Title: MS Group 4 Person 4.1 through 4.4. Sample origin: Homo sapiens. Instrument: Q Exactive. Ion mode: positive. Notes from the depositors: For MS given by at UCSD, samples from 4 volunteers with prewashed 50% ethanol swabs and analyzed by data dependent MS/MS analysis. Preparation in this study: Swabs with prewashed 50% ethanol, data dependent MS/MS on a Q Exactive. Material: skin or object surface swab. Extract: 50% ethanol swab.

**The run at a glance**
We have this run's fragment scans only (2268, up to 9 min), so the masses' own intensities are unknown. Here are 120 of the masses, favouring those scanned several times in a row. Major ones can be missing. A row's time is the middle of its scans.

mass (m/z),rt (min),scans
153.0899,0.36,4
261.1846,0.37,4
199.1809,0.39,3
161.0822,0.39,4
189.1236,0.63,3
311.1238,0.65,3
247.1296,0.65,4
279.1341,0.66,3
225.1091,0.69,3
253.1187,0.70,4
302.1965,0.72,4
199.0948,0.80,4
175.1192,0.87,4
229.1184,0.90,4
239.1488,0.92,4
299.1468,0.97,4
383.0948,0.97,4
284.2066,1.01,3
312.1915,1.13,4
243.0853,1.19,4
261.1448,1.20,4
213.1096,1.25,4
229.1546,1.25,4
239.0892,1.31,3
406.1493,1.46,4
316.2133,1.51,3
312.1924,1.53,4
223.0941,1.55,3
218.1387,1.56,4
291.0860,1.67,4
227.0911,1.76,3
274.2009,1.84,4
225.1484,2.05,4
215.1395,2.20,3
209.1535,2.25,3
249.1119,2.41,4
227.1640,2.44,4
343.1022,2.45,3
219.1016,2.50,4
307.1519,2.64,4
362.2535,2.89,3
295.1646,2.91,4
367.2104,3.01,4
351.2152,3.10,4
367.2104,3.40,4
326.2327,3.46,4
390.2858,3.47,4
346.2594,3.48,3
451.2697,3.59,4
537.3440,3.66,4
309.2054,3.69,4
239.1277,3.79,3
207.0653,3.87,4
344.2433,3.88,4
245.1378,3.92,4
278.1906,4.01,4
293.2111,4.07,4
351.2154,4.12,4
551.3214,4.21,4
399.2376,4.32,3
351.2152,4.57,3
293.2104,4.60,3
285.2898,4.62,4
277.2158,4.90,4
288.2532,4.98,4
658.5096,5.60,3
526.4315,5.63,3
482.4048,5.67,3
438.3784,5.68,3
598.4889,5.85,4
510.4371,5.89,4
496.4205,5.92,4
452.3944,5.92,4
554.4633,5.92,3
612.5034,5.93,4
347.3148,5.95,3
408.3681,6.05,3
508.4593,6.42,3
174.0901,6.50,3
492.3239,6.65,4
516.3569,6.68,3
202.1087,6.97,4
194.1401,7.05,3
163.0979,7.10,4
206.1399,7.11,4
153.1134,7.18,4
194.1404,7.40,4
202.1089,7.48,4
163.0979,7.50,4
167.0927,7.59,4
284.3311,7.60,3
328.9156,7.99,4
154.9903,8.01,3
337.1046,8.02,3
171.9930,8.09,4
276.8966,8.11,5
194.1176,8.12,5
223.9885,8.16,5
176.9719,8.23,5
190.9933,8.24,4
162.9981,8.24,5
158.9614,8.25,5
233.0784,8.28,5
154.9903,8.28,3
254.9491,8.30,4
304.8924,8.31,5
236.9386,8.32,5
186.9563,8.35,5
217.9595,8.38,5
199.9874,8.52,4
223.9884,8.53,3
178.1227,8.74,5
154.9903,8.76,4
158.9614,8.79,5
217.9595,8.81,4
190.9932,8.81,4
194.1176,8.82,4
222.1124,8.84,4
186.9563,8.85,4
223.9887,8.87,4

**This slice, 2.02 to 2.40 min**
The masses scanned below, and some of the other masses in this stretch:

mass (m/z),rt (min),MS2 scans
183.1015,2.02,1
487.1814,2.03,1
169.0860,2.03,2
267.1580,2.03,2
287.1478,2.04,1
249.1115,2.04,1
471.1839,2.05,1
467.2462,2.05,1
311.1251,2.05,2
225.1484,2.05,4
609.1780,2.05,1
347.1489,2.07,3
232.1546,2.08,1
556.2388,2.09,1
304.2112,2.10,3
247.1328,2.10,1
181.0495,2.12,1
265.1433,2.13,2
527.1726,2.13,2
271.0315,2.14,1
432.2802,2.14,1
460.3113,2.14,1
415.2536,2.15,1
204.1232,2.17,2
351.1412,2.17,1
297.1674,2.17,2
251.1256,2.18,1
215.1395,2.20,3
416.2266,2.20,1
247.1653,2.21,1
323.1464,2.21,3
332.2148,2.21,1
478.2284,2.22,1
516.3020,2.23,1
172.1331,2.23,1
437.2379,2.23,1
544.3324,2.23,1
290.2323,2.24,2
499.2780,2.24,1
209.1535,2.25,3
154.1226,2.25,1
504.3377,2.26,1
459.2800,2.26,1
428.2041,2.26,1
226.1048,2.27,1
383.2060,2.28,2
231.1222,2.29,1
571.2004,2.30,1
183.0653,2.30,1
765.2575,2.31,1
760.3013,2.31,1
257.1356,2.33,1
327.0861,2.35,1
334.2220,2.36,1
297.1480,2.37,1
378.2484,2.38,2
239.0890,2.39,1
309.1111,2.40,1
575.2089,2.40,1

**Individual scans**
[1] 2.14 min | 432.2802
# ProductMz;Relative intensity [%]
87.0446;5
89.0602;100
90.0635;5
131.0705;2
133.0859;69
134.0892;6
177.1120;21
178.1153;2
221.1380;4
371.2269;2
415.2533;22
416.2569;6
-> Likely Nonaethylene glycol, OCCOCCOCCOCCOCCOCCOCCOCCOCCO (C18H38O10, [M+NH4]+). Confidence 0.88.
Peaks:
  87.0446 C4H7O2+
  89.0602 C4H9O2+ (*CCOCCO)
  133.0859 C6H13O3+ (*CCOCCOCCO)
  177.1120 C8H17O4+ (*CCOCCOCCOCCO)
  221.1380 C10H21O5+ (*CCOCCOCCOCCOCCO)
  415.2533 C18H39O10+
Structure candidates for C18H38O10 [M+NH4]+, most likely first:
  Nonaethylene glycol, OCCOCCOCCOCCOCCOCCOCCOCCOCCO 0.88
  other 0.12

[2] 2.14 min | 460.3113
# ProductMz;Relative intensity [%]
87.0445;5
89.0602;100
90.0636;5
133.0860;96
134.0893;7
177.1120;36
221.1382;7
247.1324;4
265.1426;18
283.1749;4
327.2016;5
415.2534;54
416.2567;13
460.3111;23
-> Tentatively PEG-10EO, CCOCCOCCOCCOCCOCCOCCOCCOCCOCCO (C20H42O10, [M+NH4]+). Confidence 0.54. Class: Organooxygen compounds.
Peaks:
  87.0445 C4H7O2+
  89.0602 C4H9O2+
  133.0860 C6H13O3+
  177.1120 C8H17O4+
  221.1382 C10H21O5+
  247.1324 C15H19O3+
  283.1749 C12H27O7+
  327.2016 C14H31O8+
  415.2534 C18H39O10+
  460.3111 C20H46NO10+ precursor
Structure candidates for C20H42O10 [M+NH4]+, most likely first:
  PEG-10EO, CCOCCOCCOCCOCCOCCOCCOCCOCCOCCO 0.54
  other 0.46

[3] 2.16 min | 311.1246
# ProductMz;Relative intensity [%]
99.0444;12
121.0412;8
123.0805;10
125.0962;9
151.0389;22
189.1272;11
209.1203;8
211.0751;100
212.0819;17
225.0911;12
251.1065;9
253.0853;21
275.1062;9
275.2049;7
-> Low-mass fragments fit 125.0962 C8H13O+, 123.0805 C8H11O+, 99.0444 C5H7O2+.

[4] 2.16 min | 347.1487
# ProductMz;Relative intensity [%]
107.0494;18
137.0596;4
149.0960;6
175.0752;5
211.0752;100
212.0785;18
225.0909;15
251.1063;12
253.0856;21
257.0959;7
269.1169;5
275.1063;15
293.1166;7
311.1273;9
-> Tentatively Oc1ccc2cc1-c1cc(ccc1O)CC(O)C(O)CC(O)C(O)C2 or a related isomer (C19H22O6, [M+H]+). Confidence 0.51.
Peaks:
  107.0494 C7H7O+
  137.0596 C8H9O2+
  149.0960 C10H13O+
  175.0752 C11H11O2+
  211.0752 C14H11O2+
  225.0909 C15H13O2+
  251.1063 C17H15O2+
  253.0856 C16H13O3+
  257.0959 C19H13O+
  269.1169 C17H17O3+
  275.1063 C19H15O2+
  293.1166 C19H17O3+
  311.1273 C19H19O4+
Structure candidates for C19H22O6 [M+H]+, most likely first:
  Oc1ccc2cc1-c1cc(ccc1O)CC(O)C(O)CC(O)C(O)C2 0.35
  Oc1ccc2cc1-c1cc(ccc1O)CC(O)C(O)C(O)CC(O)C2 0.10
  other 0.55

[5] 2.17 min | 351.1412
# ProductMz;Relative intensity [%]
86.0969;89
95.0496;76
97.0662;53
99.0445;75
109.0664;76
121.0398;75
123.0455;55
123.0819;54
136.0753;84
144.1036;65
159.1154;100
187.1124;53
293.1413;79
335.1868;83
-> Low-mass fragments fit 99.0445 C5H7O2+, 95.0496 C6H7O+, 86.0969 C5H12N+. Often a marker: 86.0969 (leucine or isoleucine immonium); isomers are possible.

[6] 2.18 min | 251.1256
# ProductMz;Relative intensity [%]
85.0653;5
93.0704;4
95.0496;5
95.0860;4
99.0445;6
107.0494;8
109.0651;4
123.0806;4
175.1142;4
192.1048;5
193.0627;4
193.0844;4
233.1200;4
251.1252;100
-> Low-mass fragments fit 123.0806 C8H11O+, 109.0651 C7H9O+, 99.0445 C5H7O2+, 95.0860 C7H11+, 95.0496 C6H7O+, 93.0704 C7H9+, 85.0653 C5H9O+.

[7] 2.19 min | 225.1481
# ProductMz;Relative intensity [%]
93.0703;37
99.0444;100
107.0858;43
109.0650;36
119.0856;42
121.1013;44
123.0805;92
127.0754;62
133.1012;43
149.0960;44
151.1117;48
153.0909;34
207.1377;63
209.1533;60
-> Composition C13H21O3+; not identified further. Confidence 1.00.
Peaks:
  93.0703 C7H9+
  99.0444 C5H7O2+
  107.0858 C8H11+
  109.0650 C7H9O+
  119.0856 C9H11+
  121.1013 C9H13+
  123.0805 C8H11O+
  127.0754 C7H11O2+
  133.1012 C10H13+
  149.0960 C10H13O+
  151.1117 C10H15O+
  153.0909 C9H13O2+
  207.1377 C13H19O2+

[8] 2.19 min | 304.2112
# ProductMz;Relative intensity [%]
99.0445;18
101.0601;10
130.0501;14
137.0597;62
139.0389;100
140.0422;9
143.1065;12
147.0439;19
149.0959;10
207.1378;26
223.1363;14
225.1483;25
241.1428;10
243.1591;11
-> Best ion formula, uncertain: C15H30NO5+. A better scan would help confirm this. Confidence 0.63.
Peaks:
  99.0445 C5H7O2+
  101.0601 C5H9O2+
  130.0501 C5H8NO3+
  137.0597 C8H9O2+
  139.0389 C7H7O3+
  143.1065 C8H15O2+
  147.0439 C9H7O2+
  149.0959 C10H13O+
  207.1378 C13H19O2+
  225.1483 C13H21O3+
  241.1428 C13H21O4+
  243.1591 C13H23O4+
Structure candidates for C15H30NO5 [M]+, most likely first:
  C[N+](C)(CCO)CCOC(=O)CCCCCCCC(=O)O (in silico) 0.10
  other 0.90

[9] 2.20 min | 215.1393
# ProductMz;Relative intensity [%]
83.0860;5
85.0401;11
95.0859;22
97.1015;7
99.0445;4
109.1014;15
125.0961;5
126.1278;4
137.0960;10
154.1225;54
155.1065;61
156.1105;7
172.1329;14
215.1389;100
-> Best ion formula, uncertain: C10H19N2O3+. Confidence 0.83.
Peaks:
  83.0860 C6H11+
  85.0401 C3H5N2O+
  95.0859 C7H11+
  97.1015 C7H13+
  99.0445 C5H7O2+
  109.1014 C8H13+
  125.0961 C8H13O+
  126.1278 C8H16N+
  137.0960 C9H13O+
  154.1225 C9H16NO+
  155.1065 C9H15O2+
  172.1329 C9H18NO2+
  215.1389 C10H19N2O3+ precursor

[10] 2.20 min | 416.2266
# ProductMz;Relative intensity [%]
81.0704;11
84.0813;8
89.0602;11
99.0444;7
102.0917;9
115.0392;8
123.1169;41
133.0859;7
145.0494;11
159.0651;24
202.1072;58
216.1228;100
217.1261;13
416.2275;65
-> Ion C20H34NO8+, likely [M+H]+ of C20H33NO8; structure open. Confidence 0.96.
Peaks:
  81.0704 C6H9+
  84.0813 C5H10N+
  89.0602 C4H9O2+
  99.0444 C5H7O2+
  102.0917 C5H12NO+
  115.0392 C5H7O3+
  123.1169 C9H15+
  133.0859 C6H13O3+
  145.0494 C6H9O4+
  159.0651 C7H11O4+
  202.1072 C9H16NO4+
  216.1228 C10H18NO4+
  416.2275 C20H34NO8+ precursor

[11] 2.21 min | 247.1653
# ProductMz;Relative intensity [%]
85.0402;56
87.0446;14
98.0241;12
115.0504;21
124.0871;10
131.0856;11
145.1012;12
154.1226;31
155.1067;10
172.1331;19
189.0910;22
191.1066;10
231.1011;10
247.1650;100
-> Neutral losses: C2H5NO2 to 172.1331. Low-mass fragments fit 155.1067 C9H15O2+, 154.1226 C9H16NO+, 124.0871 C6H10N3+, 115.0504 C4H7N2O2+, 87.0446 C4H7O2+, 85.0402 C3H5N2O+.

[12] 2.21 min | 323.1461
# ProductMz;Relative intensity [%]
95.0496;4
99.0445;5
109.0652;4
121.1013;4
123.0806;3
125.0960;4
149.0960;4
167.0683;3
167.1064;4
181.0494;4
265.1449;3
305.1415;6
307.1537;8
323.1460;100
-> Best ion formula, uncertain: C15H24NaO6+. The call may need more than this one scan. Confidence 0.57.
Peaks:
  95.0496 C6H7O+
  99.0445 C5H7O2+
  109.0652 C7H9O+
  121.1013 C9H13+
  123.0806 C8H11O+
  125.0960 C8H13O+
  149.0960 C10H13O+
  167.0683 C7H12NaO3+
  167.1064 C10H15O2+
  181.0494 C9H9O4+
  323.1460 C15H24NaO6+ precursor

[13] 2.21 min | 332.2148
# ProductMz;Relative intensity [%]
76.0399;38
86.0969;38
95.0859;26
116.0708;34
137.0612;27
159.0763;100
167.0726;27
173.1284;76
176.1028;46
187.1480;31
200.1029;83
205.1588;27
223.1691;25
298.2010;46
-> Low-mass fragments fit 116.0708 C5H10NO2+, 95.0859 C7H11+, 86.0969 C5H12N+, 76.0399 C2H6NO2+. Often a marker: 86.0969 (leucine or isoleucine immonium); isomers are possible.

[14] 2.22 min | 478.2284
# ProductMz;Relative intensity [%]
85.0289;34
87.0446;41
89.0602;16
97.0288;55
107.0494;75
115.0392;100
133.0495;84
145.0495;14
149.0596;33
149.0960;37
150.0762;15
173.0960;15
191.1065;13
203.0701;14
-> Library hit: CC(CCc1ccc(O)cc1)OC1OC(COC2OCC(O)(CO)C2O)C(O)C(O)C1O; C21H32O11; [M+NH4]+. Isomers are not excluded.
Peaks:
  85.0289 C4H5O2+
  87.0446 C4H7O2+
  97.0288 C5H5O2+
  107.0494 C7H7O+
  115.0392 C5H7O3+
  133.0495 C5H9O4+
  145.0495 C6H9O4+
  149.0596 C9H9O2+
  149.0960 C10H13O+
  150.0762 C5H12NO4+
  173.0960 C12H13O+
  191.1065 C12H15O2+
  203.0701 C12H11O3+

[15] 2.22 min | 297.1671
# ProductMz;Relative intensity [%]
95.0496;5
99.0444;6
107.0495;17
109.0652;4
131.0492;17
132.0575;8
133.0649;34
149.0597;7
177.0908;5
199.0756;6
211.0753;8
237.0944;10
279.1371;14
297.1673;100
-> Low-mass fragments fit 99.0444 C5H7O2+, 95.0496 C6H7O+.

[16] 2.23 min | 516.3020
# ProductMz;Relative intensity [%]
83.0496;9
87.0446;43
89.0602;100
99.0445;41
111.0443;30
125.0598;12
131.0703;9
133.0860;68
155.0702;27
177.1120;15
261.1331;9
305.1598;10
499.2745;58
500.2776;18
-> Best ion formula, uncertain: C22H46NO12+. Confidence 0.69.
Peaks:
  83.0496 C5H7O+
  87.0446 C4H7O2+
  89.0602 C4H9O2+
  99.0445 C5H7O2+
  111.0443 C6H7O2+
  125.0598 C7H9O2+
  131.0703 C6H11O3+
  133.0860 C6H13O3+
  155.0702 C8H11O3+
  177.1120 C8H17O4+
  261.1331 C12H21O6+
  499.2745 C22H43O12+
Structure candidates for C22H42O12 [M+NH4]+, most likely first:
  OCCOCCOCCOCCOC1COC2C(OCCOCCOCCOCCO)COC12 0.28
  O=C(CCCCC(=O)OCCOCCOCCOCCO)OCCOCCOCCOCCO 0.06
  OCCOCCOCCOCCOCCOC1COC2C(OCCOCCOCCO)COC12 (in silico) 0.03
  other 0.63

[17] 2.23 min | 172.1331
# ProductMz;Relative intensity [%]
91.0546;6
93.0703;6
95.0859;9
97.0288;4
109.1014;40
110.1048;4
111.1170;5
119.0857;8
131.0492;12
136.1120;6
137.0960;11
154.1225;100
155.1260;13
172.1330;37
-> Composition C9H18NO2+; not identified further. Confidence 1.00.
Peaks:
  91.0546 C7H7+
  93.0703 C7H9+
  95.0859 C7H11+
  109.1014 C8H13+
  111.1170 C8H15+
  119.0857 C9H11+
  136.1120 C9H14N+
  137.0960 C9H13O+
  154.1225 C9H16NO+
  172.1330 C9H18NO2+ precursor

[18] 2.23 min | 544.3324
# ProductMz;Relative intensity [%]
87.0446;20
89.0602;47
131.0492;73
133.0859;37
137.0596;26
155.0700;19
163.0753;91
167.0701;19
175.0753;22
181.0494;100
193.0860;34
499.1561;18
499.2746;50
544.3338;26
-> Neutral losses: C2H7N to 499.2746. Low-mass fragments fit 133.0859 C6H13O3+, 89.0602 C4H9O2+, 87.0446 C4H7O2+. Often a marker: 133.0859 (polyethylene glycol unit), 89.0602 (polyethylene glycol unit); isomers are possible.

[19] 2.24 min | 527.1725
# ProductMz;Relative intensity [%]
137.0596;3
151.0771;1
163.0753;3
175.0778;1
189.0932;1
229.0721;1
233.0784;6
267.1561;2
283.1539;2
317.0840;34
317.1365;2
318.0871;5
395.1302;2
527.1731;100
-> Ion C22H32NaO13+, likely [M+Na]+ of C22H32O13; structure open. Confidence 0.99.
Peaks:
  137.0596 C8H9O2+
  163.0753 C10H11O2+
  233.0784 C11H14NaO4+
  267.1561 C13H24NaO4+
  283.1539 C15H23O5+
  317.0840 C11H18NaO9+
  317.1365 C16H22NaO5+
  395.1302 C17H24NaO9+
  527.1731 C22H32NaO13+ precursor
Structure candidates for C22H32O13 [M+Na]+, most likely first:
  COc1cc(C=CCO)cc(OC)c1OC1OC(COC2OCC(O)(CO)C2O)C(O)C(O)C1O 0.18
  other 0.82

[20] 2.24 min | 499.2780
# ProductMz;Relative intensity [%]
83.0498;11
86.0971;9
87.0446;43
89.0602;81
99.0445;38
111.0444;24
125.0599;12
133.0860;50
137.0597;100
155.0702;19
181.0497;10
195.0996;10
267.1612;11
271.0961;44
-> Ion C22H43O12+, likely [M+H]+ of C22H42O12; structure open. Confidence 0.86.
Peaks:
  83.0498 C5H7O+
  87.0446 C4H7O2+
  89.0602 C4H9O2+
  99.0445 C5H7O2+
  111.0444 C6H7O2+
  125.0599 C7H9O2+
  133.0860 C6H13O3+
  137.0597 C8H9O2+
  155.0702 C8H11O3+
  181.0497 C9H9O4+
  271.0961 C16H15O4+
Structure candidates for C22H42O12 [M+H]+, most likely first:
  OCCOCCOCCOCCOC1COC2C(OCCOCCOCCOCCO)COC12 0.43
  O=C(CCCCC(=O)OCCOCCOCCOCCO)OCCOCCOCCOCCO 0.11
  other 0.46

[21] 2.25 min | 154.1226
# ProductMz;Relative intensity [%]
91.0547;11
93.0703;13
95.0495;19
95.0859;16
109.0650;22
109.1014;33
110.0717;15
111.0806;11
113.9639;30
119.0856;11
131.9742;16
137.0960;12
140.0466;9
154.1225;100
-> Composition C9H16NO+; not identified further. Confidence 0.96.
Peaks:
  91.0547 C7H7+
  93.0703 C7H9+
  95.0495 C6H7O+
  95.0859 C7H11+
  109.0650 C7H9O+
  109.1014 C8H13+
  111.0806 C7H11O+
  119.0856 C9H11+
  137.0960 C9H13O+
  154.1225 C9H16NO+ precursor

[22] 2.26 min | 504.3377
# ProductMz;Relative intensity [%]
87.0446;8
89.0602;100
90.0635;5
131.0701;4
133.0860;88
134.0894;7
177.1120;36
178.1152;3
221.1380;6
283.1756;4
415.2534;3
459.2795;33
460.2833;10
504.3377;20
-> Tentatively CCOCCOCCOCCOCCOCCOCCOCCOCCOCCOCCO (C22H46O11, [M+NH4]+). Confidence 0.64.
Peaks:
  87.0446 C4H7O2+
  89.0602 C4H9O2+
  131.0701 C6H11O3+
  133.0860 C6H13O3+
  177.1120 C8H17O4+
  221.1380 C10H21O5+
  459.2795 C20H43O11+
  504.3377 C22H50NO11+ precursor
Structure candidates for C22H46O11 [M+NH4]+, most likely first:
  CCOCCOCCOCCOCCOCCOCCOCCOCCOCCOCCO 0.64
  OCCOCCOCCOCCOCCCCOCCOCCOCCOCCOCCO 0.03
  other 0.33

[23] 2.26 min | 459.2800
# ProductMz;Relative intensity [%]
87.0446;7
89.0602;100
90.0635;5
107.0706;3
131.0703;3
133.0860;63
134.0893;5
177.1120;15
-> Formula C20H42O11, ion [M+H]+. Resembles decaethylene glycol (C(COCCOCCOCCOCCO)OCCOCCOCCOCCOCCO) but not peak for peak; possibly an isomer.
Peaks:
  87.0446 C4H7O2+
  89.0602 C4H9O2+
  107.0706 C4H11O3+
  131.0703 C6H11O3+
  133.0860 C6H13O3+
  177.1120 C8H17O4+

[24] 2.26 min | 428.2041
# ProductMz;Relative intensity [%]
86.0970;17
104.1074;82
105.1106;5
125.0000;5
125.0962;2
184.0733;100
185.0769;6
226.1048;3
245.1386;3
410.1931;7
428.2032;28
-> Likely the lipid LPC 9:1;O2 (C17H34NO9P, [M+H]+). Confidence 0.77.
Peaks:
  86.0970 C5H12N+
  104.1074 C5H14NO+
  125.0000 C2H6O4P+
  184.0733 C5H15NO4P+
  410.1931 C17H33NO8P+
  428.2032 C17H35NO9P+ precursor

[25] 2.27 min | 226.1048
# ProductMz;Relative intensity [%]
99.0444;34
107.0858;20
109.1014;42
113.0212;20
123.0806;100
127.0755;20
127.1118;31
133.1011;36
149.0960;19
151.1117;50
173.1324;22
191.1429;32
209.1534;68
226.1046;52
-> Best ion formula, uncertain: C9H17NNaO4+. This ion alone may not settle the call. Confidence 0.87.
Peaks:
  99.0444 C5H7O2+
  107.0858 C8H11+
  109.1014 C8H13+
  113.0212 C3H6NaO3+
  123.0806 C8H11O+
  127.0755 C7H11O2+
  127.1118 C8H15O+
  226.1046 C9H17NNaO4+ precursor

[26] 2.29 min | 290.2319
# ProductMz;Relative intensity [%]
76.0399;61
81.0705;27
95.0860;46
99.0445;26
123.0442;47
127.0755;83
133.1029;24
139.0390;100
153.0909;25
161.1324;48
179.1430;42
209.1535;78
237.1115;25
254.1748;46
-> Low-mass fragments fit 81.0705 C6H9+, 76.0399 C2H6NO2+.

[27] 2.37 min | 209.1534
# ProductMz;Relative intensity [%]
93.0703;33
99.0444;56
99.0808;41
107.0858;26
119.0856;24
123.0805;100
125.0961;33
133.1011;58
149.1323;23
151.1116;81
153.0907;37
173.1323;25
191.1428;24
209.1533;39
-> Composition C13H21O2+; not identified further. Confidence 1.00.
Peaks:
  93.0703 C7H9+
  99.0444 C5H7O2+
  99.0808 C6H11O+
  107.0858 C8H11+
  119.0856 C9H11+
  123.0805 C8H11O+
  125.0961 C8H13O+
  133.1011 C10H13+
  149.1323 C11H17+
  151.1116 C10H15O+
  153.0907 C9H13O2+
  173.1323 C13H17+
  191.1428 C13H19O+
  209.1533 C13H21O2+ precursor

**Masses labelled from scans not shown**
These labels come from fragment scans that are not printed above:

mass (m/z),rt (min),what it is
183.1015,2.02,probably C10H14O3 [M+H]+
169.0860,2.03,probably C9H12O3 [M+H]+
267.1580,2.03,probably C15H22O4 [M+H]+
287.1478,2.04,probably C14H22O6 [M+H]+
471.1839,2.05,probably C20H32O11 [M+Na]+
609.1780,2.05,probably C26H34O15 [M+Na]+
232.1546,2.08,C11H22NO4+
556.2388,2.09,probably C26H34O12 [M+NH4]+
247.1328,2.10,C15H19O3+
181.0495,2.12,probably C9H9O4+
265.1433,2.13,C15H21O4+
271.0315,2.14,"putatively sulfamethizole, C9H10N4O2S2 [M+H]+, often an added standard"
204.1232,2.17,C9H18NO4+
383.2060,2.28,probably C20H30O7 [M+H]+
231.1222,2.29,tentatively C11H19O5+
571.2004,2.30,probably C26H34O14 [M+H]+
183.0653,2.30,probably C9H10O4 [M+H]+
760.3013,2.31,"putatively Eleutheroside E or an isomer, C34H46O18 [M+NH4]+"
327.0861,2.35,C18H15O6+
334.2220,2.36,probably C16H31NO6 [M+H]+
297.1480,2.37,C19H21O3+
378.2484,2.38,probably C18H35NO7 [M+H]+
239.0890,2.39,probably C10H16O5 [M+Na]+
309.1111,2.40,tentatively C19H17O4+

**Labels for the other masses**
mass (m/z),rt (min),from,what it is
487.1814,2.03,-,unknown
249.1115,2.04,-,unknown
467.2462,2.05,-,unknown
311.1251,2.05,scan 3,unknown
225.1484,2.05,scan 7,C13H21O3+
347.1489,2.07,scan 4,"tentatively Oc1ccc2cc1-c1cc(ccc1O)CC(O)C(O)CC(O)C(O)C2 or an isomer, C19H22O6 [M+H]+"
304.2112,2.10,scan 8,tentatively C15H30NO5+
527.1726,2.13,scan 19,probably C22H32O13 [M+Na]+
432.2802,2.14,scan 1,"likely Nonaethylene glycol, C18H38O10 [M+NH4]+, usually a lab contaminant"
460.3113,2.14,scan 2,"tentatively PEG-10EO, C20H42O10 [M+NH4]+, usually a lab contaminant"
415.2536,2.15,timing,"probably [M+H]+ of the molecule that gives 432.2802 (likely Nonaethylene glycol), usually a lab contaminant"
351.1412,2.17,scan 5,unknown
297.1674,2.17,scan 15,unknown
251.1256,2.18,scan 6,unknown
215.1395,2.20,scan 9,tentatively C10H19N2O3+
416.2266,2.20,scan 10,probably C20H33NO8 [M+H]+
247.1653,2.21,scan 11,unknown
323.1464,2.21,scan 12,tentatively C15H24NaO6+
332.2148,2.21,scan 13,unknown
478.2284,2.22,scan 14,"putatively CC(CCc1ccc(O)cc1)OC1OC(COC2OCC(O)(CO)C2O)C(O)C(O)C1O or an isomer, C21H32O11 [M+NH4]+"
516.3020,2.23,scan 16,"tentatively C22H46NO12+, in a PEG-type series, so probably a contaminant"
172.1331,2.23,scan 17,C9H18NO2+
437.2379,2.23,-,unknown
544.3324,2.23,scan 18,unknown
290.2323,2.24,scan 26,unknown
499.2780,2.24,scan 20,probably C22H42O12 [M+H]+
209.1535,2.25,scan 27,C13H21O2+
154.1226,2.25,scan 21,C9H16NO+
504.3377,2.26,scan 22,"tentatively CCOCCOCCOCCOCCOCCOCCOCCOCCOCCOCCO, C22H46O11 [M+NH4]+, usually a lab contaminant"
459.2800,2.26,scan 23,"tentatively decaethylene glycol or an isomer, C20H42O11 [M+H]+, usually a lab contaminant"
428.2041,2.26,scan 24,"likely LPC 9:1;O2, C17H34NO9P [M+H]+"
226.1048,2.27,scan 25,tentatively C9H17NNaO4+
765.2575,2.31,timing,probably [M+Na]+ of the molecule that gives 760.3013 (putatively Eleutheroside E or an isomer)
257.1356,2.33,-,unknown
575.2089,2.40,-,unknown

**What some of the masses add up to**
- At 2.14 min, 2 masses probably come from one molecule, likely Nonaethylene glycol (C18H38O10), usually a lab contaminant: 432.2802 [M+NH4]+ and 415.2536 [M+H]+.
- At 2.31 min, 2 masses probably come from one molecule, putatively Eleutheroside E or an isomer (C34H46O18): 760.3013 [M+NH4]+ and 765.2575 [M+Na]+.